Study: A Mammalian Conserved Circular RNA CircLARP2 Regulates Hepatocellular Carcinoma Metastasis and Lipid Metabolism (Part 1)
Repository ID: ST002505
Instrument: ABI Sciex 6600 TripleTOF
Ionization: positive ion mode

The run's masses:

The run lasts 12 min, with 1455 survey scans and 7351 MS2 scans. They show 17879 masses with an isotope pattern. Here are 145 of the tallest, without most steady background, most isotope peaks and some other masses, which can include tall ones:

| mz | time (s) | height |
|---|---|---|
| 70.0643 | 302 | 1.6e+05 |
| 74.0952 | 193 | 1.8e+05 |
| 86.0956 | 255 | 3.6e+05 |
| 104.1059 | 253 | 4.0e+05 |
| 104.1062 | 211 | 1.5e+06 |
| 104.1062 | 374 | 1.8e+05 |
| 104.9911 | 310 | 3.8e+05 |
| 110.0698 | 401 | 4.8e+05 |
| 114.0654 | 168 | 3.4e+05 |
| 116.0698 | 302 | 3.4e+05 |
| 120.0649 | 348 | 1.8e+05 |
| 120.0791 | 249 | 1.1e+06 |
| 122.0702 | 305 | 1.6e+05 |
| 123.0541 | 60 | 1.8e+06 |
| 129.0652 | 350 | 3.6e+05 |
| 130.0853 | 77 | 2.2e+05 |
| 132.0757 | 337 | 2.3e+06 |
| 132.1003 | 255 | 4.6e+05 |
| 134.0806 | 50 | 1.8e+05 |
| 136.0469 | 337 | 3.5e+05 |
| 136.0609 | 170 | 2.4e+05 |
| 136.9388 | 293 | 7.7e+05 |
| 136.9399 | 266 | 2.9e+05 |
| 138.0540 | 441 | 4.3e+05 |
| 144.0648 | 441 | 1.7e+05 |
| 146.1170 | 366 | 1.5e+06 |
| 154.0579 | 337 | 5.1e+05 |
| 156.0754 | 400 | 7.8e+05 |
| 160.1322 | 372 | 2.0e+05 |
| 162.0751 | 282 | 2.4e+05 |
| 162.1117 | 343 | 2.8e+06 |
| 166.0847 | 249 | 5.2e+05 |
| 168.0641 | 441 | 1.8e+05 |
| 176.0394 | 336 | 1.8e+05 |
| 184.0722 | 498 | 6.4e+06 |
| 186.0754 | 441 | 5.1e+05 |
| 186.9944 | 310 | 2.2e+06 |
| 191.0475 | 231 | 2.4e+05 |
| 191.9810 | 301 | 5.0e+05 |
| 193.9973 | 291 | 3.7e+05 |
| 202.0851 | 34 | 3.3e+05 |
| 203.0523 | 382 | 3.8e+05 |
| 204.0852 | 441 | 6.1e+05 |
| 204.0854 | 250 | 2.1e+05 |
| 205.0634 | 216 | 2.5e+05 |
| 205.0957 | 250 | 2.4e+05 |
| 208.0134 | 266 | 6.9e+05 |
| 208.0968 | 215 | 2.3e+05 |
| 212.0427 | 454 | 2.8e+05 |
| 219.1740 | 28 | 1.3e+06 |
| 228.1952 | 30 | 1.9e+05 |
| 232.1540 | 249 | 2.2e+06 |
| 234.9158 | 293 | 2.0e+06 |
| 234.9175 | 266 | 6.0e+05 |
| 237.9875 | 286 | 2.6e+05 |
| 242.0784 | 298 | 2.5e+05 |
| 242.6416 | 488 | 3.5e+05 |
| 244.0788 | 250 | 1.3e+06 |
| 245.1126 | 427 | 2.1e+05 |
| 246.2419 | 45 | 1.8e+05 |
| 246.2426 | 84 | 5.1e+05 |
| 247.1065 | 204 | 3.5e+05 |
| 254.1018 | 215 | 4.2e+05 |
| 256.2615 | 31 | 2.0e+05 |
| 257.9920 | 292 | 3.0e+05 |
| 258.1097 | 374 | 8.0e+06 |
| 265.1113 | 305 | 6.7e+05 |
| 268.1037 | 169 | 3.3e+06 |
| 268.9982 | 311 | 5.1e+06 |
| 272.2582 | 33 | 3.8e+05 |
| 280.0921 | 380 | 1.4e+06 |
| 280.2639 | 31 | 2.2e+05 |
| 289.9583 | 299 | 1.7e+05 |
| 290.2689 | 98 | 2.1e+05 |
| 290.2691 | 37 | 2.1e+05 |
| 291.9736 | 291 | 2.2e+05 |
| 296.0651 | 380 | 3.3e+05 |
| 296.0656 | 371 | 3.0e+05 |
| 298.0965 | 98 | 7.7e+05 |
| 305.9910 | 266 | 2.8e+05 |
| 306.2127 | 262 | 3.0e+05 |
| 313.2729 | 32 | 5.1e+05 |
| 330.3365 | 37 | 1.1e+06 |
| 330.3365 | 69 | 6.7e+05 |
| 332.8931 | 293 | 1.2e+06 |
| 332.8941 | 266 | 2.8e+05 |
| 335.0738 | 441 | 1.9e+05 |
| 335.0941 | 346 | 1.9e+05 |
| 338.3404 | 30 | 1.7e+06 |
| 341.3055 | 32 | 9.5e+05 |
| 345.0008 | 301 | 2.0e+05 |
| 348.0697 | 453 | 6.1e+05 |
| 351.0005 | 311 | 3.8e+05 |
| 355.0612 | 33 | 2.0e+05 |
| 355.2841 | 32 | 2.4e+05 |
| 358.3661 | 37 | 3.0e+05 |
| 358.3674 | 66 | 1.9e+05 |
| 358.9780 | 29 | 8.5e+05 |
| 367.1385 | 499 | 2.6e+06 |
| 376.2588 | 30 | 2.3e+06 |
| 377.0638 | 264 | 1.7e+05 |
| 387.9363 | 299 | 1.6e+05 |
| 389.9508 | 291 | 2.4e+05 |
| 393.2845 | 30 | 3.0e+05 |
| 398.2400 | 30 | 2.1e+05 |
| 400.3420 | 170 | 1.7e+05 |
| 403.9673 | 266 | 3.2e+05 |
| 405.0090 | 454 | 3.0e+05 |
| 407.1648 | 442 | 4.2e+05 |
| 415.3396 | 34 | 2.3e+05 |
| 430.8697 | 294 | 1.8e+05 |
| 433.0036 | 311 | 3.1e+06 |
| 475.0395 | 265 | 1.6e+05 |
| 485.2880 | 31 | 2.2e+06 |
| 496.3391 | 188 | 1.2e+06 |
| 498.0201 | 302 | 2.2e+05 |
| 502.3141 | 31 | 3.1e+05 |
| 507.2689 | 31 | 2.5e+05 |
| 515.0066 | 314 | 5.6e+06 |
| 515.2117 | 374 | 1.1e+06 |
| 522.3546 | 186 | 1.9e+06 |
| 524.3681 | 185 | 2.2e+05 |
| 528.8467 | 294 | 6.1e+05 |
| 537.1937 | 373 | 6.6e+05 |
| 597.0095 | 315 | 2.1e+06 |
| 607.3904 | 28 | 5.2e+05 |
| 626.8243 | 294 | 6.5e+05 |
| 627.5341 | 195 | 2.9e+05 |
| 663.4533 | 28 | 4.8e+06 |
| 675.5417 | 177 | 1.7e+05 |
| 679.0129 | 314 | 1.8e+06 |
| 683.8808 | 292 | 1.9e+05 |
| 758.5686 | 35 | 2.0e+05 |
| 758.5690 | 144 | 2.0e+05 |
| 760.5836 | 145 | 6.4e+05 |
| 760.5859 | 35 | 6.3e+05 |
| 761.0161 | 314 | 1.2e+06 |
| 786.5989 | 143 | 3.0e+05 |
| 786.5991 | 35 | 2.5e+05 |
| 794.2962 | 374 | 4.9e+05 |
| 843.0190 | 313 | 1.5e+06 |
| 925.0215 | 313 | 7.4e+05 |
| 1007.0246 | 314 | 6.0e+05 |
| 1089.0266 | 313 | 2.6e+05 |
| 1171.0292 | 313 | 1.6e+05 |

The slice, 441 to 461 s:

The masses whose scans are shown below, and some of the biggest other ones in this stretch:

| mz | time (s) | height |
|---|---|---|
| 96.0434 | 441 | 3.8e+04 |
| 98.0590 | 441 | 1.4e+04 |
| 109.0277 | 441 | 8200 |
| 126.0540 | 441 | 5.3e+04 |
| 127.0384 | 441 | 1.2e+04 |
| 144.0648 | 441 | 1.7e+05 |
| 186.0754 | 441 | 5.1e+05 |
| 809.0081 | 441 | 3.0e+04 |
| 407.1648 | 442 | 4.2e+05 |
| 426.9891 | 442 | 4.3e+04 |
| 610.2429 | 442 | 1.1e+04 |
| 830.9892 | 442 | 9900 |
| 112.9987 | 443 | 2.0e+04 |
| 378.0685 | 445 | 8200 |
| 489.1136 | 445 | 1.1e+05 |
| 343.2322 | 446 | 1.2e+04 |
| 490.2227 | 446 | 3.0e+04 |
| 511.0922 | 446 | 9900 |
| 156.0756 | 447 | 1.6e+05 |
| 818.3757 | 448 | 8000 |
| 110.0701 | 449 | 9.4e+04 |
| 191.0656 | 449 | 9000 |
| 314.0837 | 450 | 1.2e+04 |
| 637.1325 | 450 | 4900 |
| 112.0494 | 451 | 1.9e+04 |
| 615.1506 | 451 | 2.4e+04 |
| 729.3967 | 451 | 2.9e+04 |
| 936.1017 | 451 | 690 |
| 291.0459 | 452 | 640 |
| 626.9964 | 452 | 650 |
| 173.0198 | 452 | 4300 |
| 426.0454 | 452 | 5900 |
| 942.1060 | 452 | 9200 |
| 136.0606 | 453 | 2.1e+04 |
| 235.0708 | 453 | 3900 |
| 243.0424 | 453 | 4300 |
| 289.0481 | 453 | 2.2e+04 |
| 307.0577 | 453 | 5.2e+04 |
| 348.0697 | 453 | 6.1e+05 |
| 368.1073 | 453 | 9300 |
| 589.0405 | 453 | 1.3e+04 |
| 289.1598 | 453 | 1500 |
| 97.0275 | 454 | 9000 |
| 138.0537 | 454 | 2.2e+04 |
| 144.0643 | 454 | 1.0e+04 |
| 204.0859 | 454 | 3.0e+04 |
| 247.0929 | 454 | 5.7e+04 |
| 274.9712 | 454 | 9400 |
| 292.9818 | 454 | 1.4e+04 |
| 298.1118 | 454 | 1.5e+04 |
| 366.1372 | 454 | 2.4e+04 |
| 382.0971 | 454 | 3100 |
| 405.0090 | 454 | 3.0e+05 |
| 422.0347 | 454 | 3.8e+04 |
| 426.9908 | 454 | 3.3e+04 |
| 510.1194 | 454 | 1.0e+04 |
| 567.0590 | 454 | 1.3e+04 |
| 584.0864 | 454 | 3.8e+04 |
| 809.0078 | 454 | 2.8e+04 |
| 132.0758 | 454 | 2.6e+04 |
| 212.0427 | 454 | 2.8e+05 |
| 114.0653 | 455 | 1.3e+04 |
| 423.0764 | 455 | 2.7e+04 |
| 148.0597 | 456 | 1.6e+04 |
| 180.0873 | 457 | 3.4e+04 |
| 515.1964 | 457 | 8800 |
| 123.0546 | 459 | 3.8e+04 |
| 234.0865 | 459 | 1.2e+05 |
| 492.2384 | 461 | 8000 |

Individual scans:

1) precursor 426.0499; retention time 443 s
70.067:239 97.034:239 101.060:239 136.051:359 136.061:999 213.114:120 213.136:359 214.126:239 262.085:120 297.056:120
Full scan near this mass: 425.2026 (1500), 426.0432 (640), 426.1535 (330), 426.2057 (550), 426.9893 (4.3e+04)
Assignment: Likely formula C11H16N5O9PS ([M+H]+, ion C11H17N5O9PS+). A better scan would help confirm this.
Possible structures for C11H16N5O9PS [M+H]+ (probability):
CS(=O)(=O)OP(=O)(O)OCC1OC(n2cnc3c(N)ncnc32)C(O)C1O (in silico): 14%
Nc1ncnc2c1ncn2C1OC(COP(=O)(O)CS(=O)(=O)O)C(O)C1O: 3%
other: 83%
Peaks:
101.060: C5H9O2+
213.136: C9H17N4O2+
297.056: C7H14N4O7P+

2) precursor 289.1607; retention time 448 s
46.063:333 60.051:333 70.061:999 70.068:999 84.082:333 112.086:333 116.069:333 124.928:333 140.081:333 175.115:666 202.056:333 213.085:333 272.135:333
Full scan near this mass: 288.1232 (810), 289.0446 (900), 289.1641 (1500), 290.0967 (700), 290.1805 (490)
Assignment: The ion is C10H21N6O4+. A better scan would help confirm this.

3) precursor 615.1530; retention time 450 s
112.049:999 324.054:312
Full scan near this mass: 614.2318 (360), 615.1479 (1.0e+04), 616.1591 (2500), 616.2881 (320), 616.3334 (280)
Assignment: The ion is C20H32N4O16P+. A better scan would help confirm this.

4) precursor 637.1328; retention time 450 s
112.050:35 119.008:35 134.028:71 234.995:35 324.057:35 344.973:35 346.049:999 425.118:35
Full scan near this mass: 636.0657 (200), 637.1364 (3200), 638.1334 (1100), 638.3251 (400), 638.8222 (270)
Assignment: [M+Na]+ of C20H31N4O16P, probably CMP-N-acetyl-beta-neuraminate, CC(=O)NC1C(O)CC(OP(=O)(O)OCC2OC(n3ccc(N)nc3=O)C(O)C2O)(C(=O)O)OC1C(O)C(O)CO. A better scan would help confirm this.
Possible structures for C20H31N4O16P [M+Na]+ (probability):
CMP-N-acetyl-beta-neuraminate, CC(=O)NC1C(O)CC(OP(=O)(O)OCC2OC(n3ccc(N)nc3=O)C(O)C2O)(C(=O)O)OC1C(O)C(O)CO: 74%
other: 26%

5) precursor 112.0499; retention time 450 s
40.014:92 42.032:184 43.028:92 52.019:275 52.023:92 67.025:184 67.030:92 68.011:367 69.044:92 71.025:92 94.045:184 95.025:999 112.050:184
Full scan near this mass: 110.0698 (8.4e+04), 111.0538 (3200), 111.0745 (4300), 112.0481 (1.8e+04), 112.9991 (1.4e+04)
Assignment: The ion is C4H6N3O+. Likely class: Diazines.
Peaks:
42.032: C2H4N+ (loss of C2H2N2O)
52.019: C3H2N+ (loss of CH4N2O)
67.030: C3H3N2+ (loss of CH3NO)
69.044: C3H5N2+ (loss of HNCO)
71.025: C2H3N2O+ (loss of C2H3N)
95.025: C4H3N2O+ (loss of NH3)
112.050: C4H6N3O+ precursor

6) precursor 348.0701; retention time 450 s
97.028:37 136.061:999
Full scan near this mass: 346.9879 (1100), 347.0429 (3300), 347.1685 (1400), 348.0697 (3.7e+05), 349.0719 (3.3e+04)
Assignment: Tentatively adenosine 5'-monophosphate, Nc1ncnc2c1ncn2C1OC(COP(=O)(O)O)C(O)C1O or a related isomer (C10H14N5O7P, [M+H]+).
Possible structures for C10H14N5O7P [M+H]+ (probability):
adenosine 5'-monophosphate, Nc1ncnc2c1ncn2C1OC(COP(=O)(O)O)C(O)C1O: 48%
other: 52%

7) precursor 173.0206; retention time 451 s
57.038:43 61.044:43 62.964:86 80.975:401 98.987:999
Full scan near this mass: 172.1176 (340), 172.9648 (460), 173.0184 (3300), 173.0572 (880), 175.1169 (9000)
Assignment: Likely formula C3H9O6P ([M+H]+, ion C3H10O6P+). Some main peaks are unassigned, so the spectrum may be mixed.

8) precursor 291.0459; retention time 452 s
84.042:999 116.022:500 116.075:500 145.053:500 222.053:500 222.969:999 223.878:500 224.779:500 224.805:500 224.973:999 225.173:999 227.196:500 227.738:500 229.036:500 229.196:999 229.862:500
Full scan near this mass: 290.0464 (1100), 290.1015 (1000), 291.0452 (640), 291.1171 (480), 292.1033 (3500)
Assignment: Best ion formula, uncertain: C10H13N2O6S+. The selected precursor is its M+2 isotope peak. The spectrum may be mixed.

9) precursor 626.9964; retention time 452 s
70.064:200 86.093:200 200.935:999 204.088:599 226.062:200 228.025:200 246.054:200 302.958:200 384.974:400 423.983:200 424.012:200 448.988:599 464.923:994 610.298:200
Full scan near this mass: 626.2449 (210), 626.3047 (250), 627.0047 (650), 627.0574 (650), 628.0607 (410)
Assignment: Best ion formula, uncertain: C15H23KN2NaO17P2+. Another ion of the same compound would help confirm this.
Peaks:
70.064: C4H8N+

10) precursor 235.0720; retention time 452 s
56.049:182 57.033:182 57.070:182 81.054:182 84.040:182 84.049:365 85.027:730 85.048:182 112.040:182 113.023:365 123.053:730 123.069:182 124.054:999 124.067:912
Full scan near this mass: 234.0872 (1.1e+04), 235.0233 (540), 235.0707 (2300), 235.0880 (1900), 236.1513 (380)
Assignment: Small ions: 113.023 C5H5O3+, 112.040 C5H6NO2+, 57.070 C4H9+, 57.033 C3H5O+, 56.049 C3H6N+. No formula scored well. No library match. The spectrum may be mixed.

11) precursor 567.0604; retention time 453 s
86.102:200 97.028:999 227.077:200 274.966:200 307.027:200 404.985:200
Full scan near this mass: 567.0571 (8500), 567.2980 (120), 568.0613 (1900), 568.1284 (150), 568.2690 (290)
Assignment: Tentatively Uridine diphosphate glucose, O=c1nc(O)ccn1C1OC(COP(=O)(O)OP(=O)(O)OC2OC(CO)C(O)C(O)C2O)C(O)C1O or a related isomer (C15H24N2O17P2, [M+H]+). Likely class: Pyrimidine nucleotides.
Peaks:
97.028: C5H5O2+

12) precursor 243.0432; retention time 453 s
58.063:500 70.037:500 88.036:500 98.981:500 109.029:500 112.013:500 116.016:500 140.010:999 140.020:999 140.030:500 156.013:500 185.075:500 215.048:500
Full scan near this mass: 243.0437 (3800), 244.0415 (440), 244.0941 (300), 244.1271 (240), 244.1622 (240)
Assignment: The ion is C9H11N2O4S+. May be an in-source fragment. Some main peaks are unassigned, so the spectrum may be mixed.

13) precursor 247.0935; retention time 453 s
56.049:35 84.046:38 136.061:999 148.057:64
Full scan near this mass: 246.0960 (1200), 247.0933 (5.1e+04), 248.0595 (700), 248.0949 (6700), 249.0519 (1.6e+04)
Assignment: The ion is C10H11N6O2+.
Possible structures for C10H10N6O2 [M+H]+ (probability):
Nc1ncnc2c1ncn2C1CCC(=O)NC1=O (in silico): 9%
O=C1CCC(C(=O)Nc2ncnc3nc[nH]c23)N1 (in silico): 6%
other: 85%
Peaks:
136.061: C5H6N5+

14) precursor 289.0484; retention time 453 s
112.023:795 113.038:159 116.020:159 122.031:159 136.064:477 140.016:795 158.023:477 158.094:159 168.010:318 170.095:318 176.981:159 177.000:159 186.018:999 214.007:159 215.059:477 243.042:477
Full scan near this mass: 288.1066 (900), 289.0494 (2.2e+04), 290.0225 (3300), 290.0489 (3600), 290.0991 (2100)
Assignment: Likely formula C10H12N2O6S ([M+H]+, ion C10H13N2O6S+). Likely class: Carboxylic acids and derivatives.
Peaks:
112.023: CH6NO5+
113.038: C9H5+
140.016: C6H6NOS+
168.010: C7H6NO2S+
177.000: C9H5O2S+
243.042: C9H11N2O4S+ (loss of CH2O2)

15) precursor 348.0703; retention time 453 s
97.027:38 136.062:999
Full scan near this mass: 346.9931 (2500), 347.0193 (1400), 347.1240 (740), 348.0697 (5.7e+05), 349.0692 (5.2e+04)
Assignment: Tentatively adenosine 5'-monophosphate, Nc1ncnc2c1ncn2C1OC(COP(=O)(O)O)C(O)C1O or a related isomer (C10H14N5O7P, [M+H]+).
Possible structures for C10H14N5O7P [M+H]+ (probability):
adenosine 5'-monophosphate, Nc1ncnc2c1ncn2C1OC(COP(=O)(O)O)C(O)C1O: 48%
other: 52%

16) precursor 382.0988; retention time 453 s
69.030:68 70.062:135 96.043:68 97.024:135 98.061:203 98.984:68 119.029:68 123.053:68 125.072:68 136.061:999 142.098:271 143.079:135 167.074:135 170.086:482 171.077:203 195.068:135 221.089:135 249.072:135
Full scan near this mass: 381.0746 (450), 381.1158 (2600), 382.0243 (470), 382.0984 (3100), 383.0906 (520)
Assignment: Small ions: 98.061 C5H8NO+. No formula scored well. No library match.

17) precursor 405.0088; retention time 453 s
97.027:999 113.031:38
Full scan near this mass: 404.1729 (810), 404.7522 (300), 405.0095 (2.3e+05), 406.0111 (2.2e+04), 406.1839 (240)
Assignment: [M+H]+, C9H14N2O12P2, O=c1ccn(C2OC(COP(=O)(O)OP(=O)(O)O)C(O)C2O)c(=O)[nH]1, Uridine 5'-diphosphate [level 2] No standard was run, so an isomer is possible. Belongs to Nucleosides, nucleotides, and analogues > Pyrimidine nucleotides.
Peaks:
97.027: C5H5O2+

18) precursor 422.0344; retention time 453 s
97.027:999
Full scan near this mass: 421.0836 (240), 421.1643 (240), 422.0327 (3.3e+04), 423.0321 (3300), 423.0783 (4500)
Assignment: Appears at about the same time as scan 17, and the two masses fit one molecule, C9H14N2O12P2, as [M+H]+ there and [M+NH4]+ here. [M+NH4]+ of C9H14N2O12P2, probably Uridine 5'-diphosphate, O=c1ccn(C2OC(COP(=O)(O)OP(=O)(O)O)C(O)C2O)c(=O)[nH]1. Likely class: Pyrimidine nucleotides.
Possible structures for C9H14N2O12P2 [M+NH4]+ (probability):
Uridine 5'-diphosphate, O=c1ccn(C2OC(COP(=O)(O)OP(=O)(O)O)C(O)C2O)c(=O)[nH]1: 88%
other: 12%

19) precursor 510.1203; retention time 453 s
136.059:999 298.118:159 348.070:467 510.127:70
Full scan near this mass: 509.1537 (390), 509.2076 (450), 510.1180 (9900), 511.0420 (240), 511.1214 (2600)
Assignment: Losses from the precursor: C6H10O5 to 348.070. Candidate ion formulas, none certain: C20H25NNaO13+ 0.27. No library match.

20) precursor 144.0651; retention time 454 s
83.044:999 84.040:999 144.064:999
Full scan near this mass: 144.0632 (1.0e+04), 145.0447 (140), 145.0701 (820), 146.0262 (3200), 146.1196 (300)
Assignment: Best ion formula, uncertain: C6H10NO3+. A better scan would help confirm this. Some main peaks are unassigned, so the spectrum may be mixed.

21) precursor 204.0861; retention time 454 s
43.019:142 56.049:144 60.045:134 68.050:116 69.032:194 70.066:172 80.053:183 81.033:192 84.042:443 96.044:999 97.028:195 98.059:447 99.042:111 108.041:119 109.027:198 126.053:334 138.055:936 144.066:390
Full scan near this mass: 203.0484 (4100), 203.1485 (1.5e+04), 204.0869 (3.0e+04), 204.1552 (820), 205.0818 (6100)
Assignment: The ion is C8H14NO5+. Another ion of the same compound would help confirm this.
Peaks:
56.049: C3H6N+
60.045: C2H6NO+
68.050: C4H6N+
69.032: C4H5O+
70.066: C4H8N+
81.033: C5H5O+
96.044: C5H6NO+
97.028: C5H5O2+
98.059: C5H8NO+
109.027: C6H5O2+
126.053: C6H8NO2+ (loss of C2H6O3)
138.055: C7H8NO2+
144.066: C6H10NO3+ (loss of C2H4O2)

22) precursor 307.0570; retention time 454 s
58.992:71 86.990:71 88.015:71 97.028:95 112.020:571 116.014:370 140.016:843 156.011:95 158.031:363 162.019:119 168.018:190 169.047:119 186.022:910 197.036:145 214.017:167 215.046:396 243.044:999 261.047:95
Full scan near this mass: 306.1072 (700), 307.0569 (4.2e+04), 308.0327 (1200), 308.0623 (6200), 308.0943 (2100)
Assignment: Likely formula C10H14N2O7S ([M+H]+, ion C10H15N2O7S+). Likely class: Carboxylic acids and derivatives.
Peaks:
86.990: C3H3OS+
97.028: C5H5O2+
112.020: C5H6NS+
140.016: C6H6NOS+
156.011: C6H6NO2S+
158.031: C2H8NO7+
169.047: C3H9N2O6+
186.022: C7H8NO3S+
197.036: C8H9N2O2S+
214.017: C8H8NO4S+ (loss of C2H7NO3)
215.046: C8H11N2O3S+ (loss of C2H4O4)
243.044: C9H11N2O4S+ (loss of CH2O2 + H2O)

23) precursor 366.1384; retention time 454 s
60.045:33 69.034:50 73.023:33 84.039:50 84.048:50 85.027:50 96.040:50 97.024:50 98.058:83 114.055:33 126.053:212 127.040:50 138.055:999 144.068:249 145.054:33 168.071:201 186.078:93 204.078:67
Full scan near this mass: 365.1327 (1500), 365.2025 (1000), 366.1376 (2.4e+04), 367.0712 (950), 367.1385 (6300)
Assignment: The ion is C14H24NO10+. Likely class: Organooxygen compounds.
Peaks:
69.034: C4H5O+
85.027: C4H5O2+
126.053: C6H8NO2+
127.040: C6H7O3+
138.055: C7H8NO2+

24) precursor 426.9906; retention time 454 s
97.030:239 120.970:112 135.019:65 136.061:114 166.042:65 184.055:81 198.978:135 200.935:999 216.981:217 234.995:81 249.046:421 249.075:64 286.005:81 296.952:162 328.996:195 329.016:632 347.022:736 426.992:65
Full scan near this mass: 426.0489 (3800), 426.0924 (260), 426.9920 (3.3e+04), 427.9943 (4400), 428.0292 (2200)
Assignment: Comes out with scan 17, and together they fit one molecule, C9H14N2O12P2, as [M+H]+ there and [M+Na]+ here. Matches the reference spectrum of Uridine 5'-diphosphate. Formula C9H14N2O12P2, ion [M+Na]+, structure C1(O)C(O)C(COP(=O)(O)OP(=O)(O)O)OC1n1ccc(=O)[nH]c1=O. Class: Nucleosides, nucleotides, and analogues > Pyrimidine nucleotides.
Peaks:
97.030: C5H5O2+
200.935: C2H3O7P2+
329.016: C9H11N2NaO8P+ (loss of H3PO4)
347.022: C9H13N2NaO9P+ (loss of HPO3)
426.992: C9H14N2NaO12P2+ precursor

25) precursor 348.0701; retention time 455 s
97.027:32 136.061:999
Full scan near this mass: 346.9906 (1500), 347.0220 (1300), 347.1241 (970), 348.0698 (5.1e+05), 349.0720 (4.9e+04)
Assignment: Tentatively adenosine 5'-monophosphate, Nc1ncnc2c1ncn2C1OC(COP(=O)(O)O)C(O)C1O or a related isomer (C10H14N5O7P, [M+H]+).
Possible structures for C10H14N5O7P [M+H]+ (probability):
adenosine 5'-monophosphate, Nc1ncnc2c1ncn2C1OC(COP(=O)(O)O)C(O)C1O: 48%
other: 52%

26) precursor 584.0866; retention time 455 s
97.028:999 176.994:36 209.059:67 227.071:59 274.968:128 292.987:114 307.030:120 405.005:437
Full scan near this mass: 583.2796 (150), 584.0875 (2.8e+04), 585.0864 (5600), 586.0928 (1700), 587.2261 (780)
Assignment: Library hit: Uridine diphosphate glucose; C15H24N2O17P2; [M+NH4]+; O=c1ccn(C2OC(COP(=O)(O)OP(=O)(O)OC3OC(CO)C(O)C(O)C3O)C(O)C2O)c(=O)[nH]1. Isomers are not excluded. Class: Nucleosides, nucleotides, and analogues / Pyrimidine nucleotides.
Peaks:
97.028: C5H5O2+
176.994: C5H6O5P+

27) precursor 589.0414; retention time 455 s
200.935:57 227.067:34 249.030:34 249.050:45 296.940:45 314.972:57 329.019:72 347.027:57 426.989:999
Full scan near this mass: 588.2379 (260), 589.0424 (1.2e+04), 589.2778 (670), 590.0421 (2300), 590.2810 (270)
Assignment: Comes out with scan 26, and the two masses fit one molecule, C15H24N2O17P2, as [M+NH4]+ there and [M+Na]+ here. So this ion is probably C15H24N2NaO17P2+.

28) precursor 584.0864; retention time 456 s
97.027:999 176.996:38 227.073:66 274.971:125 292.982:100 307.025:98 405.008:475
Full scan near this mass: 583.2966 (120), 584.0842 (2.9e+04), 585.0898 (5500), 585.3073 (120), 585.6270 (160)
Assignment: Putatively Uridine diphosphate glucose (C15H24N2O17P2, [M+NH4]+): O=c1ccn(C2OC(COP(=O)(O)OP(=O)(O)OC3OC(CO)C(O)C(O)C3O)C(O)C2O)c(=O)[nH]1 No standard was run, so an isomer is possible. Compound class: Nucleosides, nucleotides, and analogues / Pyrimidine nucleotides.

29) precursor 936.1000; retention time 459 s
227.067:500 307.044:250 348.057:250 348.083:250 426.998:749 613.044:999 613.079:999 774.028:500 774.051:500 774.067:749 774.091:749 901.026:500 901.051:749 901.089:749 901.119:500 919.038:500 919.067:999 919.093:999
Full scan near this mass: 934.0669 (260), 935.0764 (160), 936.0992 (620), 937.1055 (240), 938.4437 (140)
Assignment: Losses from the precursor: NH3 to 919.067, C6H10O5 to 774.051. No formula scored well. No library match. The spectrum may be mixed.

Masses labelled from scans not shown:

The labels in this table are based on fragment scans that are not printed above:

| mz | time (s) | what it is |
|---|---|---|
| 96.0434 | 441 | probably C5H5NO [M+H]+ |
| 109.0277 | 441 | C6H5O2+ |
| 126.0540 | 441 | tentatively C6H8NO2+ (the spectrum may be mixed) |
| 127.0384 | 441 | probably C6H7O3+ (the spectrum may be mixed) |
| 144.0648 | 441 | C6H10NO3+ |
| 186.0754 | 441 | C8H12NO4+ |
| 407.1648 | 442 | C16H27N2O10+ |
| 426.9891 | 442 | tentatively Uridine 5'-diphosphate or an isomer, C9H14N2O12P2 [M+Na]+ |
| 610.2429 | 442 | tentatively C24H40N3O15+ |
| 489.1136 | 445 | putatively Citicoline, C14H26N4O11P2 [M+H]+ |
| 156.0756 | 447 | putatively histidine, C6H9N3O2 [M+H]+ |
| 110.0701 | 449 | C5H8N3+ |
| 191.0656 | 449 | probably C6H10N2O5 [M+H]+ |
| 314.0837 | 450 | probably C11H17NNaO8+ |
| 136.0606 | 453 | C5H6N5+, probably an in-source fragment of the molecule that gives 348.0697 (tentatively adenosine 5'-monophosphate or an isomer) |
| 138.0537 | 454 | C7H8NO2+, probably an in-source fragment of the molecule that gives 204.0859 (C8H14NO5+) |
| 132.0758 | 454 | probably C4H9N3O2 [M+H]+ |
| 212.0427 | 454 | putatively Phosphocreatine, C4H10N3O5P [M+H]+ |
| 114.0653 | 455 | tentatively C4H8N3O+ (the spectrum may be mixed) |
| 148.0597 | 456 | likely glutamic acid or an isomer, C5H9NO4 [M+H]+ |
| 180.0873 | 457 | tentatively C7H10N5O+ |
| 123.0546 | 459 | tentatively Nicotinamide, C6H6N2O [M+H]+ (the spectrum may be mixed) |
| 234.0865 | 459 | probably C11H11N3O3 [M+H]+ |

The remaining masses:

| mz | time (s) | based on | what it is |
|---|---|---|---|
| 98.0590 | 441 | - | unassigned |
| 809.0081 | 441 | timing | probably [2M+H]+ of the molecule that gives 426.9891 (tentatively Uridine 5'-diphosphate or an isomer) |
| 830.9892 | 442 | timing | probably [2M+Na]+ of the molecule that gives 426.9891 (tentatively Uridine 5'-diphosphate or an isomer) |
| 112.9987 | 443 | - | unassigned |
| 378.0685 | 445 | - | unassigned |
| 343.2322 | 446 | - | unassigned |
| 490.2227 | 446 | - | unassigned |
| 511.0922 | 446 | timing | probably [M+Na]+ of the molecule that gives 489.1136 (putatively Citicoline) |
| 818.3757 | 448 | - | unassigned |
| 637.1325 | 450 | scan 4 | likely CMP-N-acetyl-beta-neuraminate, C20H31N4O16P [M+Na]+ |
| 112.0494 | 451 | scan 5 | C4H6N3O+ |
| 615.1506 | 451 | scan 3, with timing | probably [M+H]+ of the molecule that gives 637.1325 (likely CMP-N-acetyl-beta-neuraminate) |
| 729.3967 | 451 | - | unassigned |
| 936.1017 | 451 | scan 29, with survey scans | probably an isotope peak of 935.7709 |
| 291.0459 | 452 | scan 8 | perhaps an isotope peak of C10H13N2O6S+ |
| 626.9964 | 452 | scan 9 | tentatively C15H23KN2NaO17P2+ |
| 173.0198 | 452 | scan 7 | probably C3H9O6P [M+H]+ (the spectrum may be mixed) |
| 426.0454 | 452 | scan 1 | probably C11H16N5O9PS [M+H]+ |
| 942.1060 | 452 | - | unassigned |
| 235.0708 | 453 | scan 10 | unassigned |
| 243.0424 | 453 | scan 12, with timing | C9H11N2O4S+, probably an in-source fragment of the molecule that gives 307.0577 (C10H14N2O7S) |
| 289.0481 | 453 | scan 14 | probably C10H12N2O6S [M+H]+ |
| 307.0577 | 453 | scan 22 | probably C10H14N2O7S [M+H]+ |
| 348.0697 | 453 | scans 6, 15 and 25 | tentatively adenosine 5'-monophosphate or an isomer, C10H14N5O7P [M+H]+ |
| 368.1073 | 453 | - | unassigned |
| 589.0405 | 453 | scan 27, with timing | probably [M+Na]+ of the molecule that gives 584.0864 (putatively Uridine diphosphate glucose or an isomer) |
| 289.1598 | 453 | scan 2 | probably C10H21N6O4+ |
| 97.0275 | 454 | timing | probably an in-source fragment of the molecule that gives 405.0090 (putatively Uridine 5'-diphosphate) |
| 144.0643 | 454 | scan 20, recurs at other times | tentatively C6H10NO3+ (the spectrum may be mixed) (perhaps background, or a peak's tail) |
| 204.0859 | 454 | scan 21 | probably C8H14NO5+ |
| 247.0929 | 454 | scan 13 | C10H11N6O2+ |
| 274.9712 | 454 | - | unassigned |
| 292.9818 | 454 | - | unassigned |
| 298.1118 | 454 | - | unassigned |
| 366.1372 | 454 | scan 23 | C14H24NO10+ |
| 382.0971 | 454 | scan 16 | unassigned |
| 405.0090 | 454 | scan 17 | putatively Uridine 5'-diphosphate, C9H14N2O12P2 [M+H]+ |
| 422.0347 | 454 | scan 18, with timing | probably [M+NH4]+ of the molecule that gives 405.0090 (putatively Uridine 5'-diphosphate) |
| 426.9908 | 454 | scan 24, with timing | probably [M+Na]+ of the molecule that gives 405.0090 (putatively Uridine 5'-diphosphate) |
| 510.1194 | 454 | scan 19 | unassigned |
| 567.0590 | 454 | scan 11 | tentatively Uridine diphosphate glucose or an isomer, C15H24N2O17P2 [M+H]+ |
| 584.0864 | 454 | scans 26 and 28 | putatively Uridine diphosphate glucose or an isomer, C15H24N2O17P2 [M+NH4]+ |
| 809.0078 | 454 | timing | probably [2M+H]+ of the molecule that gives 405.0090 (putatively Uridine 5'-diphosphate) |
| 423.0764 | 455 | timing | probably [2M+H]+ of the molecule that gives 212.0427 (putatively Phosphocreatine) |
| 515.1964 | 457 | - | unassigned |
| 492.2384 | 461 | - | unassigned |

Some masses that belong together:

- At 442 s, 3 masses probably come from one molecule, tentatively Uridine 5'-diphosphate or an isomer (C9H14N2O12P2): 426.9891 [M+Na]+, 809.0081 [2M+H]+ and 830.9892 [2M+Na]+.
- At 445 s, 2 masses probably come from one molecule, putatively Citicoline (C14H26N4O11P2): 489.1136 [M+H]+ and 511.0922 [M+Na]+.
- At 450 s, 2 masses probably come from one molecule, likely CMP-N-acetyl-beta-neuraminate (C20H31N4O16P): 637.1325 [M+Na]+ and 615.1506 [M+H]+.
- At 453 s, 2 masses probably come from one molecule, tentatively adenosine 5'-monophosphate or an isomer (C10H14N5O7P): 348.0697 [M+H]+ and 136.0606 fragment.
- At 453 s, 2 masses probably come from one molecule, C10H14N2O7S: 307.0577 [M+H]+ and 243.0424 fragment.
- At 454 s, 5 masses probably come from one molecule, putatively Uridine 5'-diphosphate (C9H14N2O12P2): 405.0090 [M+H]+, 426.9908 [M+Na]+, 422.0347 [M+NH4]+, 809.0078 [2M+H]+ and 97.0275 fragment.
- At 454 s, 2 masses probably come from one molecule, putatively Uridine diphosphate glucose or an isomer (C15H24N2O17P2): 584.0864 [M+NH4]+ and 589.0405 [M+Na]+.
- At 454 s, 2 masses probably come from one molecule, putatively Phosphocreatine (C4H10N3O5P): 212.0427 [M+H]+ and 423.0764 [2M+H]+.